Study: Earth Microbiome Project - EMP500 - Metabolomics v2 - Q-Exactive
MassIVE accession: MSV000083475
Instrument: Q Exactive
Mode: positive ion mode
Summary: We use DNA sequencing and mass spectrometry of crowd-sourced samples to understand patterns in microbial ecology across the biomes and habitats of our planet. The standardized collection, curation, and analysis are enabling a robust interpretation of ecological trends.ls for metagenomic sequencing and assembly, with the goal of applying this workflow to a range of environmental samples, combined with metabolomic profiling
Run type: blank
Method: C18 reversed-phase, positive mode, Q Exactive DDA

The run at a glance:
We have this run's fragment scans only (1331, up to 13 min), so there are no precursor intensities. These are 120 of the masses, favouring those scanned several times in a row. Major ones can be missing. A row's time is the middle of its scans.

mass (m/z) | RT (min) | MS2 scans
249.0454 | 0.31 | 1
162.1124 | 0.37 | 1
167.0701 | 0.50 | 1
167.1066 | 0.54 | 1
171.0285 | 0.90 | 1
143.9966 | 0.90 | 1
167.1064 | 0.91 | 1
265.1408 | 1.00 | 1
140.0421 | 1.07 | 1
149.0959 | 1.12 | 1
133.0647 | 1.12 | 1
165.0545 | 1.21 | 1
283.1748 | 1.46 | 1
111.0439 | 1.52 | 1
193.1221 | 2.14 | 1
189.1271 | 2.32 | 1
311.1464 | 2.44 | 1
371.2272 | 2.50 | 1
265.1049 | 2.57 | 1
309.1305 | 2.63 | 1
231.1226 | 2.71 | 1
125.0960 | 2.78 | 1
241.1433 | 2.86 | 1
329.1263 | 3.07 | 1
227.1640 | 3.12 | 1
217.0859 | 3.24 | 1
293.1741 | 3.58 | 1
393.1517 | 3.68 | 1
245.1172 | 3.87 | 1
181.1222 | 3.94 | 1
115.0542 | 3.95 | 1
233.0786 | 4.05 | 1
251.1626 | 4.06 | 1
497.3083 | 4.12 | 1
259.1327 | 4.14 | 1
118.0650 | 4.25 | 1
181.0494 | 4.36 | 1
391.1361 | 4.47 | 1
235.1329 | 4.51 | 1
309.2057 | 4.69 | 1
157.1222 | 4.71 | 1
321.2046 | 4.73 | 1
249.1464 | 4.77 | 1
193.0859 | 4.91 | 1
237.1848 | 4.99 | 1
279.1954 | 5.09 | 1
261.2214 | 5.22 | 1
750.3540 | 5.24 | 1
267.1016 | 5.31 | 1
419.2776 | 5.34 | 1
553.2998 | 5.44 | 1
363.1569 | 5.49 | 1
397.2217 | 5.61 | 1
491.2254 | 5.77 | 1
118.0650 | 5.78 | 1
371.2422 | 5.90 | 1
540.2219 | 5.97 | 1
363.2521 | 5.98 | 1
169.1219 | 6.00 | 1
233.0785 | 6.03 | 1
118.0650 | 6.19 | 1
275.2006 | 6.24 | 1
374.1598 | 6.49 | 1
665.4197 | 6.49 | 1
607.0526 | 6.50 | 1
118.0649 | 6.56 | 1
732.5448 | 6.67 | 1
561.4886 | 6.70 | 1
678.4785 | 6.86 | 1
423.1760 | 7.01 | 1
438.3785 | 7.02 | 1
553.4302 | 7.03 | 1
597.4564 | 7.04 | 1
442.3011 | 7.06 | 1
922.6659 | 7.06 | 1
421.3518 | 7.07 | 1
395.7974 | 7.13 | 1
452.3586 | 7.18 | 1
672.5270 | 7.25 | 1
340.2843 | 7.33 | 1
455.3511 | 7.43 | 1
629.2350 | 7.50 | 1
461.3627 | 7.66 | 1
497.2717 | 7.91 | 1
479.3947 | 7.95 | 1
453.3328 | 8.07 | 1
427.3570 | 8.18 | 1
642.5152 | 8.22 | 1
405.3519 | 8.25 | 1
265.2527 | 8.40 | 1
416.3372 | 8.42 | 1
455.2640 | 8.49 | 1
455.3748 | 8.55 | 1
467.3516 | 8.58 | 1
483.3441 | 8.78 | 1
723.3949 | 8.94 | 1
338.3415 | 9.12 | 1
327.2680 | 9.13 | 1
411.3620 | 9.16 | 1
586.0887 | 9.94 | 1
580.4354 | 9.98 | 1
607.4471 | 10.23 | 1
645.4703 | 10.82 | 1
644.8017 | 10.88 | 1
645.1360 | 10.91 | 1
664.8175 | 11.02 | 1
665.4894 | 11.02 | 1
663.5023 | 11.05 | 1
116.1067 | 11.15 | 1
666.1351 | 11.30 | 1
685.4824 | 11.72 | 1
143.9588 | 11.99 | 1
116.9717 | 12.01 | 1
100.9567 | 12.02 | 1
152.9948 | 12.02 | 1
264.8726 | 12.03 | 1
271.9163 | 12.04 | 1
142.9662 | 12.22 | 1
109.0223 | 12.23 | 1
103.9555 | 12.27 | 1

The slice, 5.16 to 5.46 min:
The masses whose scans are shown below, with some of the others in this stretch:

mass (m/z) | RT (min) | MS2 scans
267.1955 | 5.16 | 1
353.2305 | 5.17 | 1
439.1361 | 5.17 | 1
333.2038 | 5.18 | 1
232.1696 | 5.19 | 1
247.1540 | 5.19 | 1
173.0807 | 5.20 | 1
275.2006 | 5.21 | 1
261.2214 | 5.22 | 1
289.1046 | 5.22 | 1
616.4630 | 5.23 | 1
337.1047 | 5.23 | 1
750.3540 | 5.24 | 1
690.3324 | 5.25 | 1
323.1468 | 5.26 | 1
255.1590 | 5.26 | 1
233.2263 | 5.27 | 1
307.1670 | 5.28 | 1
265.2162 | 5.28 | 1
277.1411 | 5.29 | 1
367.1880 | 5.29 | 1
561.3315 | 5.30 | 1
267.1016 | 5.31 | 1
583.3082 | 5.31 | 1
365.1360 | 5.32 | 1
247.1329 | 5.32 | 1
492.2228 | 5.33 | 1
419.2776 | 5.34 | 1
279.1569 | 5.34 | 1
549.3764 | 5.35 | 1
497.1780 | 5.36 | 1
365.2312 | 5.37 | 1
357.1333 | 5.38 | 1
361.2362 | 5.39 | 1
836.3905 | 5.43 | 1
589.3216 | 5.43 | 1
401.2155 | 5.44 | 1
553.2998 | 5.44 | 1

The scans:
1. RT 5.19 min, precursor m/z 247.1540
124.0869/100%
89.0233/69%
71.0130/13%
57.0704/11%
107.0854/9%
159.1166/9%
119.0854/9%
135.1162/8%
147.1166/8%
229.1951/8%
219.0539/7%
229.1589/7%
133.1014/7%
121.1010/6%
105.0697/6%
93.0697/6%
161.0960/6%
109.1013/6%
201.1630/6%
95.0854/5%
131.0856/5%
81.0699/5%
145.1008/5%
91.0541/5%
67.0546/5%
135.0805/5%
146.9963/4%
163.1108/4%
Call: Ion C12H23O5+, likely [M+H]+ of C12H22O5; structure open.

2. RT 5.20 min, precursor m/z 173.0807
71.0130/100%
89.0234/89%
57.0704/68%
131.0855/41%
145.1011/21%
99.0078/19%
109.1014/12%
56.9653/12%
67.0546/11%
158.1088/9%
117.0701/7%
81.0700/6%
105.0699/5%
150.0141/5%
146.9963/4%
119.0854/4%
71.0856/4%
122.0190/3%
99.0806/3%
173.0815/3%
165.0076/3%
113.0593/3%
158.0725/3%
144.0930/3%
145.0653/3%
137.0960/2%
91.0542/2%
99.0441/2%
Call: Ion C8H13O4+, likely [M+H]+ of C8H12O4; structure open.
Peak assignments: 173.0815: C8H13O4+ (precursor) | 99.0078: C4H3O3+ (loss of C4H10O) | 89.0234: C3H5O3+ (loss of C5H8O) | 81.0700: C6H9+ (loss of C2H4O4) | 71.0130: C3H3O2+ (loss of C5H10O2) | 67.0546: C5H7+ (loss of C3H6O4) | 57.0704: C4H9+ (loss of C4H4O4)

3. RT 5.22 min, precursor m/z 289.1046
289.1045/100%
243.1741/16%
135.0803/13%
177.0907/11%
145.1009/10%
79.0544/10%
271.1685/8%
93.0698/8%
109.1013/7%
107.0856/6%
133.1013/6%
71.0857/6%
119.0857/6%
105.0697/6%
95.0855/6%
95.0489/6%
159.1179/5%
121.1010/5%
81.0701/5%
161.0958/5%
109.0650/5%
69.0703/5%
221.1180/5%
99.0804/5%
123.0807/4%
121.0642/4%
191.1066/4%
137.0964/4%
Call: Ion C14H18NaO5+, likely [M+Na]+ of C14H18O5; structure open.
Peak assignments: 289.1045: C14H18NaO5+ (precursor) | 221.1180: C13H17O3+ (loss of CHNaO2) | 191.1066: C12H15O2+ (loss of C2H3NaO3) | 177.0907: C11H13O2+ (loss of C3H5NaO3) | 161.0958: C11H13O+ (loss of C3H5NaO4) | 145.1009: C11H13+ (loss of C3H5NaO5) | 137.0964: C9H13O+ (loss of C5H5NaO4) | 135.0803: C9H11O+ (loss of C5H7NaO4) | 133.1013: C10H13+ (loss of C4H5NaO5) | 123.0807: C8H11O+ (loss of C6H7NaO4) | 121.1010: C9H13+ (loss of C5H5NaO5) | 121.0642: C8H9O+ (loss of C6H9NaO4) | 119.0857: C9H11+ (loss of C5H7NaO5) | 109.1013: C8H13+ (loss of C6H5NaO5) | 109.0650: C7H9O+ (loss of C7H9NaO4) | 107.0856: C8H11+ (loss of C6H7NaO5) | 105.0697: C8H9+ (loss of C6H9NaO5) | 99.0804: C6H11O+ (loss of C8H7NaO4) | 95.0855: C7H11+ (loss of C7H7NaO5) | 95.0489: C6H7O+ (loss of C8H11NaO4) | 93.0698: C7H9+ (loss of C7H9NaO5) | 81.0701: C6H9+ | 79.0544: C6H7+ | 71.0857: C5H11+ | 69.0703: C5H9+

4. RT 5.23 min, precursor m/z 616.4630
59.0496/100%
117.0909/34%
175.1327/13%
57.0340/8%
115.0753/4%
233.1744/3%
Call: Likely PPG (10), CC(O)COC(C)COC(C)COC(C)COC(C)COC(C)COC(C)COC(C)COC(C)COC(C)CO (C30H62O11, [M+NH4]+).
Possible structures for C30H62O11 [M+NH4]+ (probability): PPG (10), CC(O)COC(C)COC(C)COC(C)COC(C)COC(C)COC(C)COC(C)COC(C)COC(C)CO (0.81) | CC(O)COC(C)COC(C)COC(C)COC(C)COCC(C)OCC(C)OCC(C)OCC(C)OCC(C)O (0.06) | none of these (0.13)
Peak assignments: 175.1327: C9H19O3+ | 117.0909: C6H13O2+ | 59.0496: C3H7O+ | 57.0340: C3H5O+

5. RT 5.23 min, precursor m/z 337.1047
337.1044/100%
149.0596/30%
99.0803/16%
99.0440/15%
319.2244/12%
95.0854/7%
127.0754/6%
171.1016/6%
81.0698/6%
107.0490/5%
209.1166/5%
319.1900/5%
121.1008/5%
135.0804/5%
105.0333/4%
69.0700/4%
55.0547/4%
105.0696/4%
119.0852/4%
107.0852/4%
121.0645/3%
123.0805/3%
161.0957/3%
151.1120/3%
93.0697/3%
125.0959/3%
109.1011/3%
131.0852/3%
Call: Tentative composition C18H18NaO5+.
Peak assignments: 337.1044: C18H18NaO5+ (precursor) | 161.0957: C11H13O+ (loss of C7H5NaO4) | 151.1120: C10H15O+ (loss of C8H3NaO4) | 149.0596: C9H9O2+ (loss of C9H9NaO3) | 135.0804: C9H11O+ | 131.0852: C10H11+ | 127.0754: C7H11O2+ | 125.0959: C8H13O+ | 123.0805: C8H11O+ | 121.1008: C9H13+ | 121.0645: C8H9O+ | 119.0852: C9H11+ | 109.1011: C8H13+ | 107.0852: C8H11+ | 107.0490: C7H7O+ | 105.0696: C8H9+ | 105.0333: C7H5O+ | 99.0803: C6H11O+ | 99.0440: C5H7O2+ | 95.0854: C7H11+ | 93.0697: C7H9+ | 81.0698: C6H9+ | 69.0700: C5H9+ | 55.0547: C4H7+

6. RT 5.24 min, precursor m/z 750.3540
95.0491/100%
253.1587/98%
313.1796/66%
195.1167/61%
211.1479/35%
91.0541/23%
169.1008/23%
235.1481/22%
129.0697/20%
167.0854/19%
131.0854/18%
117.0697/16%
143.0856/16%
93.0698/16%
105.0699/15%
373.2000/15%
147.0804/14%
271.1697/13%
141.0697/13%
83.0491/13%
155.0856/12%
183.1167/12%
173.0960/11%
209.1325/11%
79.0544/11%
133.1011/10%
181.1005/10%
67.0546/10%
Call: Ion C34H56NO17+, likely [M+NH4]+ of C34H52O17; structure open.
Peak assignments: 373.2000: C22H29O5+ | 313.1796: C20H25O3+ | 271.1697: C18H23O2+ | 253.1587: C18H21O+ | 235.1481: C18H19+ | 211.1479: C16H19+ | 209.1325: C16H17+ | 195.1167: C15H15+ | 183.1167: C14H15+ | 181.1005: C14H13+ | 173.0960: C12H13O+ | 169.1008: C13H13+ | 167.0854: C13H11+ | 155.0856: C12H11+ | 147.0804: C10H11O+ | 143.0856: C11H11+ | 141.0697: C11H9+ | 133.1011: C10H13+ | 131.0854: C10H11+ | 129.0697: C10H9+ | 117.0697: C9H9+ | 105.0699: C8H9+ | 95.0491: C6H7O+ | 93.0698: C7H9+ | 91.0541: C7H7+ | 83.0491: C5H7O+ | 79.0544: C6H7+ | 67.0546: C5H7+

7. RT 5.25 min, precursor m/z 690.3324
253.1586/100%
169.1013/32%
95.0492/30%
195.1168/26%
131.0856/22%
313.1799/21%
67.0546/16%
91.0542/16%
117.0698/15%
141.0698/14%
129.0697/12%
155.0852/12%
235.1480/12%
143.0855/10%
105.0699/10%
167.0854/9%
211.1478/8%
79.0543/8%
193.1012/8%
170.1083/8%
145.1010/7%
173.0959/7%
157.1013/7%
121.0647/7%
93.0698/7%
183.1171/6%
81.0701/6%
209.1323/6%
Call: Ion C32H52NO15+, likely [M+NH4]+ of C32H48O15; structure open.
Peak assignments: 313.1799: C20H25O3+ | 253.1586: C18H21O+ | 235.1480: C18H19+ | 211.1478: C16H19+ | 209.1323: C16H17+ | 195.1168: C15H15+ | 193.1012: C15H13+ | 183.1171: C14H15+ | 173.0959: C12H13O+ | 169.1013: C13H13+ | 167.0854: C13H11+ | 157.1013: C12H13+ | 155.0852: C12H11+ | 145.1010: C11H13+ | 143.0855: C11H11+ | 141.0698: C11H9+ | 131.0856: C10H11+ | 129.0697: C10H9+ | 121.0647: C8H9O+ | 117.0698: C9H9+ | 105.0699: C8H9+ | 95.0492: C6H7O+ | 93.0698: C7H9+ | 91.0542: C7H7+ | 81.0701: C6H9+ | 79.0543: C6H7+ | 67.0546: C5H7+

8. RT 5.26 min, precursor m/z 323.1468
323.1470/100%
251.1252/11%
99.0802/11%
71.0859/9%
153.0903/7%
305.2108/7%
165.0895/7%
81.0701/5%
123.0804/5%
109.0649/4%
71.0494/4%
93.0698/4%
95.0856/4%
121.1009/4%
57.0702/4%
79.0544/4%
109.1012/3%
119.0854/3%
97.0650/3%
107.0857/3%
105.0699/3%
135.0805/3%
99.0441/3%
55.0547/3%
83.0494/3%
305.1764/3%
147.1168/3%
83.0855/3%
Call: Tentative composition C15H24NaO6+. This ion alone may not settle the call.
Peak assignments: 323.1470: C15H24NaO6+ (precursor) | 251.1252: C12H20NaO4+ (loss of C3H4O2) | 153.0903: C9H13O2+ (loss of C6H11NaO4) | 147.1168: C11H15+ (loss of C4H9NaO6) | 135.0805: C9H11O+ (loss of C6H13NaO5) | 123.0804: C8H11O+ | 121.1009: C9H13+ | 119.0854: C9H11+ | 109.1012: C8H13+ | 109.0649: C7H9O+ | 107.0857: C8H11+ | 105.0699: C8H9+ | 99.0802: C6H11O+ | 99.0441: C5H7O2+ | 97.0650: C6H9O+ | 95.0856: C7H11+ | 93.0698: C7H9+ | 83.0855: C6H11+ | 83.0494: C5H7O+ | 81.0701: C6H9+ | 79.0544: C6H7+ | 71.0859: C5H11+ | 71.0494: C4H7O+ | 57.0702: C4H9+ | 55.0547: C4H7+

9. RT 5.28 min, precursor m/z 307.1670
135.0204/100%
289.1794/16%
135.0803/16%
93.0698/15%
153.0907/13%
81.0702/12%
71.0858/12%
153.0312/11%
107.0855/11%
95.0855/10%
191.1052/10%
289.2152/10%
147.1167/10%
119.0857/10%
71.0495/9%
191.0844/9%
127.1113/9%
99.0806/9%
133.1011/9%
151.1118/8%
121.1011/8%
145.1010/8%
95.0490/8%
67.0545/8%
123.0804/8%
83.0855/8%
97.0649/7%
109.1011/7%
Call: Low-mass fragments fit 151.1118 C10H15O+, 147.1167 C11H15+, 145.1010 C11H13+, 135.0803 C9H11O+, 133.1011 C10H13+, 127.1113 C8H15O+, 123.0804 C8H11O+, 121.1011 C9H13+, 119.0857 C9H11+, 109.1011 C8H13+, 107.0855 C8H11+, 99.0806 C6H11O+, 97.0649 C6H9O+, 95.0855 C7H11+, 95.0490 C6H7O+, 93.0698 C7H9+, 83.0855 C6H11+, 81.0702 C6H9+, 71.0858 C5H11+, 71.0495 C4H7O+, 67.0545 C5H7+. Formula: undetermined. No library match.

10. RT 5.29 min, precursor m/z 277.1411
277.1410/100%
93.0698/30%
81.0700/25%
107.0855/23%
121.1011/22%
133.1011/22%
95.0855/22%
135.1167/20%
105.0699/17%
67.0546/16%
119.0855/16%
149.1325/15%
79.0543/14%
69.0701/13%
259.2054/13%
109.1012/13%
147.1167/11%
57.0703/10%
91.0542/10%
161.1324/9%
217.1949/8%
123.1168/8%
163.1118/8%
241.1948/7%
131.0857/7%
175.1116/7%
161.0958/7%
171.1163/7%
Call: Ion C14H22NaO4+, likely [M+Na]+ of C14H22O4; structure open.
Peak assignments: 277.1410: C14H22NaO4+ (precursor) | 175.1116: C12H15O+ | 171.1163: C13H15+ | 163.1118: C11H15O+ (loss of C3H7NaO3) | 161.1324: C12H17+ (loss of C2H5NaO4) | 161.0958: C11H13O+ | 149.1325: C11H17+ (loss of C3H5NaO4) | 147.1167: C11H15+ (loss of C3H7NaO4) | 135.1167: C10H15+ (loss of C4H7NaO4) | 133.1011: C10H13+ (loss of C4H9NaO4) | 131.0857: C10H11+ | 123.1168: C9H15+ (loss of C5H7NaO4) | 121.1011: C9H13+ (loss of C5H9NaO4) | 119.0855: C9H11+ (loss of C5H11NaO4) | 109.1012: C8H13+ (loss of C6H9NaO4) | 107.0855: C8H11+ (loss of C6H11NaO4) | 105.0699: C8H9+ (loss of C6H13NaO4) | 95.0855: C7H11+ (loss of C7H11NaO4) | 93.0698: C7H9+ (loss of C7H13NaO4) | 91.0542: C7H7+ (loss of C7H15NaO4) | 81.0700: C6H9+ (loss of C8H13NaO4) | 79.0543: C6H7+ (loss of C8H15NaO4) | 69.0701: C5H9+ | 67.0546: C5H7+ | 57.0703: C4H9+

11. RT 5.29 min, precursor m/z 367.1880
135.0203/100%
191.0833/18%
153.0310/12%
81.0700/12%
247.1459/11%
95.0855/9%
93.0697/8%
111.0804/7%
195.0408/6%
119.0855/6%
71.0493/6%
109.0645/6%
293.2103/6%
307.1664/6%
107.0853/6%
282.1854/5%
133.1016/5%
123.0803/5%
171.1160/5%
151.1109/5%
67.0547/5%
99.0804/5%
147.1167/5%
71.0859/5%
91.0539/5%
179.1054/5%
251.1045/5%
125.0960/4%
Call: Low-mass fragments fit 133.1016 C10H13+, 123.0803 C8H11O+, 119.0855 C9H11+, 111.0804 C7H11O+, 109.0645 C7H9O+, 107.0853 C8H11+, 95.0855 C7H11+, 93.0697 C7H9+, 81.0700 C6H9+, 71.0493 C4H7O+. Tentative formulas, best first: C21H28NaO4+ 0.08. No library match.

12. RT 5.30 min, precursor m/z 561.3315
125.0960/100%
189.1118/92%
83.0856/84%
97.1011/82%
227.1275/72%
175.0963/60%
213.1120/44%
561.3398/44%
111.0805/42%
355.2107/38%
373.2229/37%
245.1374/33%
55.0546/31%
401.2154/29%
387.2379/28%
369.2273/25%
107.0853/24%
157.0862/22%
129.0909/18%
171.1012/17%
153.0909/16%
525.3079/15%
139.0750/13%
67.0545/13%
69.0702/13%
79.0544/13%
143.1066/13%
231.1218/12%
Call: Low-mass fragments fit 171.1012 C9H15O3+, 157.0862 C8H13O3+, 143.1066 C8H15O2+, 129.0909 C7H13O2+, 125.0960 C8H13O+, 111.0805 C7H11O+, 107.0853 C8H11+, 97.1011 C7H13+, 83.0856 C6H11+, 79.0544 C6H7+, 69.0702 C5H9+, 67.0545 C5H7+, 55.0546 C4H7+. Formula: undetermined. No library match.

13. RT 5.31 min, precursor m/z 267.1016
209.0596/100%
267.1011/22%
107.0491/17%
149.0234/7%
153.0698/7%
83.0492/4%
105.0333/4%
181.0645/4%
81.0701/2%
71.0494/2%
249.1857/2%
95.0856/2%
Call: Composition C17H15O3+; not identified further.
Peak assignments: 267.1011: C17H15O3+ (precursor) | 209.0596: C14H9O2+ (loss of C3H6O) | 153.0698: C12H9+ (loss of C5H6O3) | 149.0234: C8H5O3+ (loss of C9H10) | 107.0491: C7H7O+ (loss of C10H8O2)

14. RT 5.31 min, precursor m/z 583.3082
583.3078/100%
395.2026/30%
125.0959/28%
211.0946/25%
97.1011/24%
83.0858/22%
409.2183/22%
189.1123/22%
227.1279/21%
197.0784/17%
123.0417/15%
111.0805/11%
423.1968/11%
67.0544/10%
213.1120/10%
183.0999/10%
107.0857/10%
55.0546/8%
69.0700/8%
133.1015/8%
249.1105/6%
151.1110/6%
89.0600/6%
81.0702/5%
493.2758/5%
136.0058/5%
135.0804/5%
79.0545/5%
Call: Tentative composition C28H48NaO11+.
Peak assignments: 583.3078: C28H48NaO11+ (precursor) | 493.2758: C25H42NaO8+ (loss of C3H6O3) | 409.2183: C20H34NaO7+ (loss of C8H14O4) | 395.2026: C19H32NaO7+ (loss of C9H16O4) | 249.1105: C12H18NaO4+ | 227.1279: C12H19O4+ | 213.1120: C11H17O4+ | 211.0946: C9H16NaO4+ | 197.0784: C8H14NaO4+ | 189.1123: C9H17O4+ | 183.0999: C8H16NaO3+ | 151.1110: C10H15O+ | 135.0804: C9H11O+ | 133.1015: C10H13+ | 125.0959: C8H13O+ | 123.0417: C5H8NaO2+ | 111.0805: C7H11O+ | 107.0857: C8H11+ | 97.1011: C7H13+ | 89.0600: C4H9O2+ | 83.0858: C6H11+ | 81.0702: C6H9+ | 79.0545: C6H7+ | 69.0700: C5H9+ | 67.0544: C5H7+ | 55.0546: C4H7+

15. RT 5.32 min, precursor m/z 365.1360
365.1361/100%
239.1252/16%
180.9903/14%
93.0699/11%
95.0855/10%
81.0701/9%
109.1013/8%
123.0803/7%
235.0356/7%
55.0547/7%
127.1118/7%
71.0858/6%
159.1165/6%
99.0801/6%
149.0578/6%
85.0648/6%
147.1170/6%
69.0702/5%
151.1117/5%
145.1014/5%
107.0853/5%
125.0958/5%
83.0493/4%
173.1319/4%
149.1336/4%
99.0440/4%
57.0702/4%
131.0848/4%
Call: Low-mass fragments fit 173.1319 C13H17+, 159.1165 C12H15+, 151.1117 C10H15O+, 147.1170 C11H15+, 145.1014 C11H13+, 127.1118 C8H15O+, 125.0958 C8H13O+, 123.0803 C8H11O+, 109.1013 C8H13+, 107.0853 C8H11+, 99.0801 C6H11O+, 99.0440 C5H7O2+, 95.0855 C7H11+, 93.0699 C7H9+, 85.0648 C5H9O+, 83.0493 C5H7O+, 81.0701 C6H9+, 71.0858 C5H11+, 69.0702 C5H9+, 57.0702 C4H9+, 55.0547 C4H7+. Formula: undetermined. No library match.

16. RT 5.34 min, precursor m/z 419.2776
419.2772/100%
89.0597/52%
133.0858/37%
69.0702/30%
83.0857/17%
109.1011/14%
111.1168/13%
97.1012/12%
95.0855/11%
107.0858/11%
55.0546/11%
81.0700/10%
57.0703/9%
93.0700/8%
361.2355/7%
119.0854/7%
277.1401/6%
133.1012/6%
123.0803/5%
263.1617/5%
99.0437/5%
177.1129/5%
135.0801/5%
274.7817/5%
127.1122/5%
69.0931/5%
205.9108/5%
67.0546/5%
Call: Tentative composition C23H40NaO5+. This scan alone may not settle the call.
Peak assignments: 419.2772: C23H40NaO5+ (precursor) | 361.2355: C20H34NaO4+ (loss of C3H6O) | 277.1401: C14H22NaO4+ (loss of C9H18O) | 263.1617: C14H24NaO3+ (loss of C9H16O2) | 135.0801: C9H11O+ | 133.1012: C10H13+ | 127.1122: C8H15O+ | 123.0803: C8H11O+ | 119.0854: C9H11+ | 111.1168: C8H15+ | 109.1011: C8H13+ | 107.0858: C8H11+ | 99.0437: C5H7O2+ | 97.1012: C7H13+ | 95.0855: C7H11+ | 93.0700: C7H9+ | 83.0857: C6H11+ | 81.0700: C6H9+ | 69.0702: C5H9+ | 67.0546: C5H7+ | 57.0703: C4H9+ | 55.0546: C4H7+

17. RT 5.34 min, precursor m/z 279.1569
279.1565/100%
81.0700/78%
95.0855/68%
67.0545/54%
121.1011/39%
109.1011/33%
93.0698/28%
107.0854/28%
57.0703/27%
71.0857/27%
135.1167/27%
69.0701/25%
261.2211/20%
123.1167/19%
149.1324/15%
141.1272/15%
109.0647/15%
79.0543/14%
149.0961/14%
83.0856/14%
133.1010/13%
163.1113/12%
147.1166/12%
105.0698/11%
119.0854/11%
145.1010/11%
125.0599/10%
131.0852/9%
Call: Tentative composition C14H24NaO4+.
Peak assignments: 279.1565: C14H24NaO4+ (precursor) | 163.1113: C11H15O+ | 149.1324: C11H17+ (loss of C3H7NaO4) | 149.0961: C10H13O+ | 147.1166: C11H15+ | 145.1010: C11H13+ | 141.1272: C9H17O+ (loss of C5H7NaO3) | 135.1167: C10H15+ (loss of C4H9NaO4) | 133.1010: C10H13+ | 131.0852: C10H11+ | 125.0599: C7H9O2+ (loss of C7H15NaO2) | 123.1167: C9H15+ (loss of C5H9NaO4) | 121.1011: C9H13+ (loss of C5H11NaO4) | 119.0854: C9H11+ | 109.1011: C8H13+ (loss of C6H11NaO4) | 109.0647: C7H9O+ (loss of C7H15NaO3) | 107.0854: C8H11+ (loss of C6H13NaO4) | 105.0698: C8H9+ | 95.0855: C7H11+ (loss of C7H13NaO4) | 93.0698: C7H9+ (loss of C7H15NaO4) | 83.0856: C6H11+ (loss of C8H13NaO4) | 81.0700: C6H9+ (loss of C8H15NaO4) | 79.0543: C6H7+ | 71.0857: C5H11+ | 69.0701: C5H9+ | 67.0545: C5H7+ | 57.0703: C4H9+

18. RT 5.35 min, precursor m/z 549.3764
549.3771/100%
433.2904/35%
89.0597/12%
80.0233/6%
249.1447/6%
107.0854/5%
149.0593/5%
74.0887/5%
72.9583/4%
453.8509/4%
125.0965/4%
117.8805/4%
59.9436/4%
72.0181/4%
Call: Low-mass fragments fit 125.0965 C8H13O+, 107.0854 C8H11+, 89.0597 C4H9O2+. Possible markers: 89.0597 (polyethylene glycol unit). Formula: undetermined. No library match.

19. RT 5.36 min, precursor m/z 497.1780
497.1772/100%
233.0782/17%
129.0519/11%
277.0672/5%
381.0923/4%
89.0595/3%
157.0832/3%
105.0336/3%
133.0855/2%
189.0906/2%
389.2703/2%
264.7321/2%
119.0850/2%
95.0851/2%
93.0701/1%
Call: Ion C25H30NaO9+, likely [M+Na]+ of C25H30O9; structure open.
Peak assignments: 497.1772: C25H30NaO9+ (precursor) | 277.0672: C12H14NaO6+ | 233.0782: C11H14NaO4+ | 189.0906: C12H13O2+ | 157.0832: C6H14NaO3+ | 133.0855: C6H13O3+ | 129.0519: C4H10NaO3+ | 119.0850: C9H11+ | 105.0336: C7H5O+ | 95.0851: C7H11+ | 93.0701: C7H9+ | 89.0595: C4H9O2+

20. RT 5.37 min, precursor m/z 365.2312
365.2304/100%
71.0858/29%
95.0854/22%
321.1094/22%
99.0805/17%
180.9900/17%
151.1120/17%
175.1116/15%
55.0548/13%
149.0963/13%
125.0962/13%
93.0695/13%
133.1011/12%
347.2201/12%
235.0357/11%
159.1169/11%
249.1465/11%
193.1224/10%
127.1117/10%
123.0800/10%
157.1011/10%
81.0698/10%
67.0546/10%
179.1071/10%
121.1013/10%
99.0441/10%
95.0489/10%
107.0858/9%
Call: Tentative composition C21H33O5+.
Peak assignments: 365.2304: C21H33O5+ (precursor) | 193.1224: C12H17O2+ (loss of C9H16O3) | 179.1071: C11H15O2+ (loss of C10H18O3) | 175.1116: C12H15O+ (loss of C9H18O4) | 159.1169: C12H15+ | 157.1011: C12H13+ | 151.1120: C10H15O+ | 149.0963: C10H13O+ | 133.1011: C10H13+ | 127.1117: C8H15O+ | 125.0962: C8H13O+ | 123.0800: C8H11O+ | 121.1013: C9H13+ | 107.0858: C8H11+ | 99.0805: C6H11O+ | 99.0441: C5H7O2+ | 95.0854: C7H11+ | 95.0489: C6H7O+ | 93.0695: C7H9+ | 81.0698: C6H9+ | 71.0858: C5H11+ | 67.0546: C5H7+ | 55.0548: C4H7+

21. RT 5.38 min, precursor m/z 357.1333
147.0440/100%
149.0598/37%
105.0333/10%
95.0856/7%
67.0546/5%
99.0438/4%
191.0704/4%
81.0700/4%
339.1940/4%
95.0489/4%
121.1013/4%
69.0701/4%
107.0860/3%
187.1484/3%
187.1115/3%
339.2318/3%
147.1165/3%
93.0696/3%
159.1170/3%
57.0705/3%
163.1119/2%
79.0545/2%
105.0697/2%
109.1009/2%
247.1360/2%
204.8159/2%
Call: Ion C20H21O6+, likely [M+H]+ of C20H20O6; structure open.
Peak assignments: 191.0704: C11H11O3+ (loss of C9H10O3) | 149.0598: C9H9O2+ | 147.0440: C9H7O2+ | 105.0333: C7H5O+ | 99.0438: C5H7O2+ | 95.0856: C7H11+ | 67.0546: C5H7+

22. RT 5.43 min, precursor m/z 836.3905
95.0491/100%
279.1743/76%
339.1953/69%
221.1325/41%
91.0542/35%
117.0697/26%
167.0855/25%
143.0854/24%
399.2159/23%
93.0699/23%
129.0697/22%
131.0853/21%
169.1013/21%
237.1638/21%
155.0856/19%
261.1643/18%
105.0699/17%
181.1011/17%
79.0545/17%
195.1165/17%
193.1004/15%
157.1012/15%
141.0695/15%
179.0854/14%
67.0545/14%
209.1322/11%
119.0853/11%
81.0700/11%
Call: Low-mass fragments fit 169.1013 C13H13+, 157.1012 C12H13+, 155.0856 C12H11+, 143.0854 C11H11+, 141.0695 C11H9+, 131.0853 C10H11+, 129.0697 C10H9+, 119.0853 C9H11+, 117.0697 C9H9+, 105.0699 C8H9+, 95.0491 C6H7O+, 93.0699 C7H9+, 91.0542 C7H7+, 81.0700 C6H9+, 79.0545 C6H7+, 67.0545 C5H7+. Possible markers: 91.0542 (benzyl or tropylium). Formula: undetermined. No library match.

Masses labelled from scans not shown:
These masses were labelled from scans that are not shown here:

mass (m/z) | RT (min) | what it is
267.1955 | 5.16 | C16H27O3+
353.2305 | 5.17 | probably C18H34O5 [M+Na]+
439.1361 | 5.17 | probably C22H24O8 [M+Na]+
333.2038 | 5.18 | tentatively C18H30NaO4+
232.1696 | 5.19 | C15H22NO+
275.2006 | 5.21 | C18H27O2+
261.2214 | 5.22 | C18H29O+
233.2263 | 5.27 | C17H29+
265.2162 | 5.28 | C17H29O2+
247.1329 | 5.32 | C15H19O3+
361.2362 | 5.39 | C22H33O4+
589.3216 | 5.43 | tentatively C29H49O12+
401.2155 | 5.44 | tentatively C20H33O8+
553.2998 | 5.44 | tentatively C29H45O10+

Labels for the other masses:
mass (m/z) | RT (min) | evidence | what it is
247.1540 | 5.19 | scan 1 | probably C12H22O5 [M+H]+
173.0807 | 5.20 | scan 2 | probably C8H12O4 [M+H]+
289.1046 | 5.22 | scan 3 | probably C14H18O5 [M+Na]+
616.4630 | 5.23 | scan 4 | likely PPG (10), C30H62O11 [M+NH4]+, usually a lab contaminant
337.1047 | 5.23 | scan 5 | tentatively C18H18NaO5+
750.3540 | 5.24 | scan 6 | probably C34H52O17 [M+NH4]+
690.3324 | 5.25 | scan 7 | probably C32H48O15 [M+NH4]+
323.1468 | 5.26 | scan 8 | tentatively C15H24NaO6+
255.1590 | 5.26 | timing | probably [M+H]+ of the molecule that gives 277.1411 (C14H22O4)
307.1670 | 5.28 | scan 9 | unknown
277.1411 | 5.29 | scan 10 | probably C14H22O4 [M+Na]+
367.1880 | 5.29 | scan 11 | unknown
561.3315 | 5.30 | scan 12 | unknown
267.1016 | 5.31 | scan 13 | C17H15O3+
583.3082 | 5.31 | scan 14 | tentatively C28H48NaO11+
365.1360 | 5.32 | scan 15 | unknown
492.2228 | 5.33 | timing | probably [M+NH4]+ of the molecule that gives 497.1780 (C25H30O9)
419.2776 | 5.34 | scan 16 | tentatively C23H40NaO5+
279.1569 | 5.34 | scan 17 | tentatively C14H24NaO4+
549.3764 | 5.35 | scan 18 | unknown
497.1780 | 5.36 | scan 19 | probably C25H30O9 [M+Na]+
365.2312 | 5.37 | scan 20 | tentatively C21H33O5+
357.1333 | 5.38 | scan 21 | probably C20H20O6 [M+H]+
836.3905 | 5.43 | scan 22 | unknown

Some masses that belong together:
- At 5.29 min, 2 masses probably come from one molecule, C14H22O4: 277.1411 [M+Na]+ and 255.1590 [M+H]+.
- At 5.36 min, 2 masses probably come from one molecule, C25H30O9: 497.1780 [M+Na]+ and 492.2228 [M+NH4]+.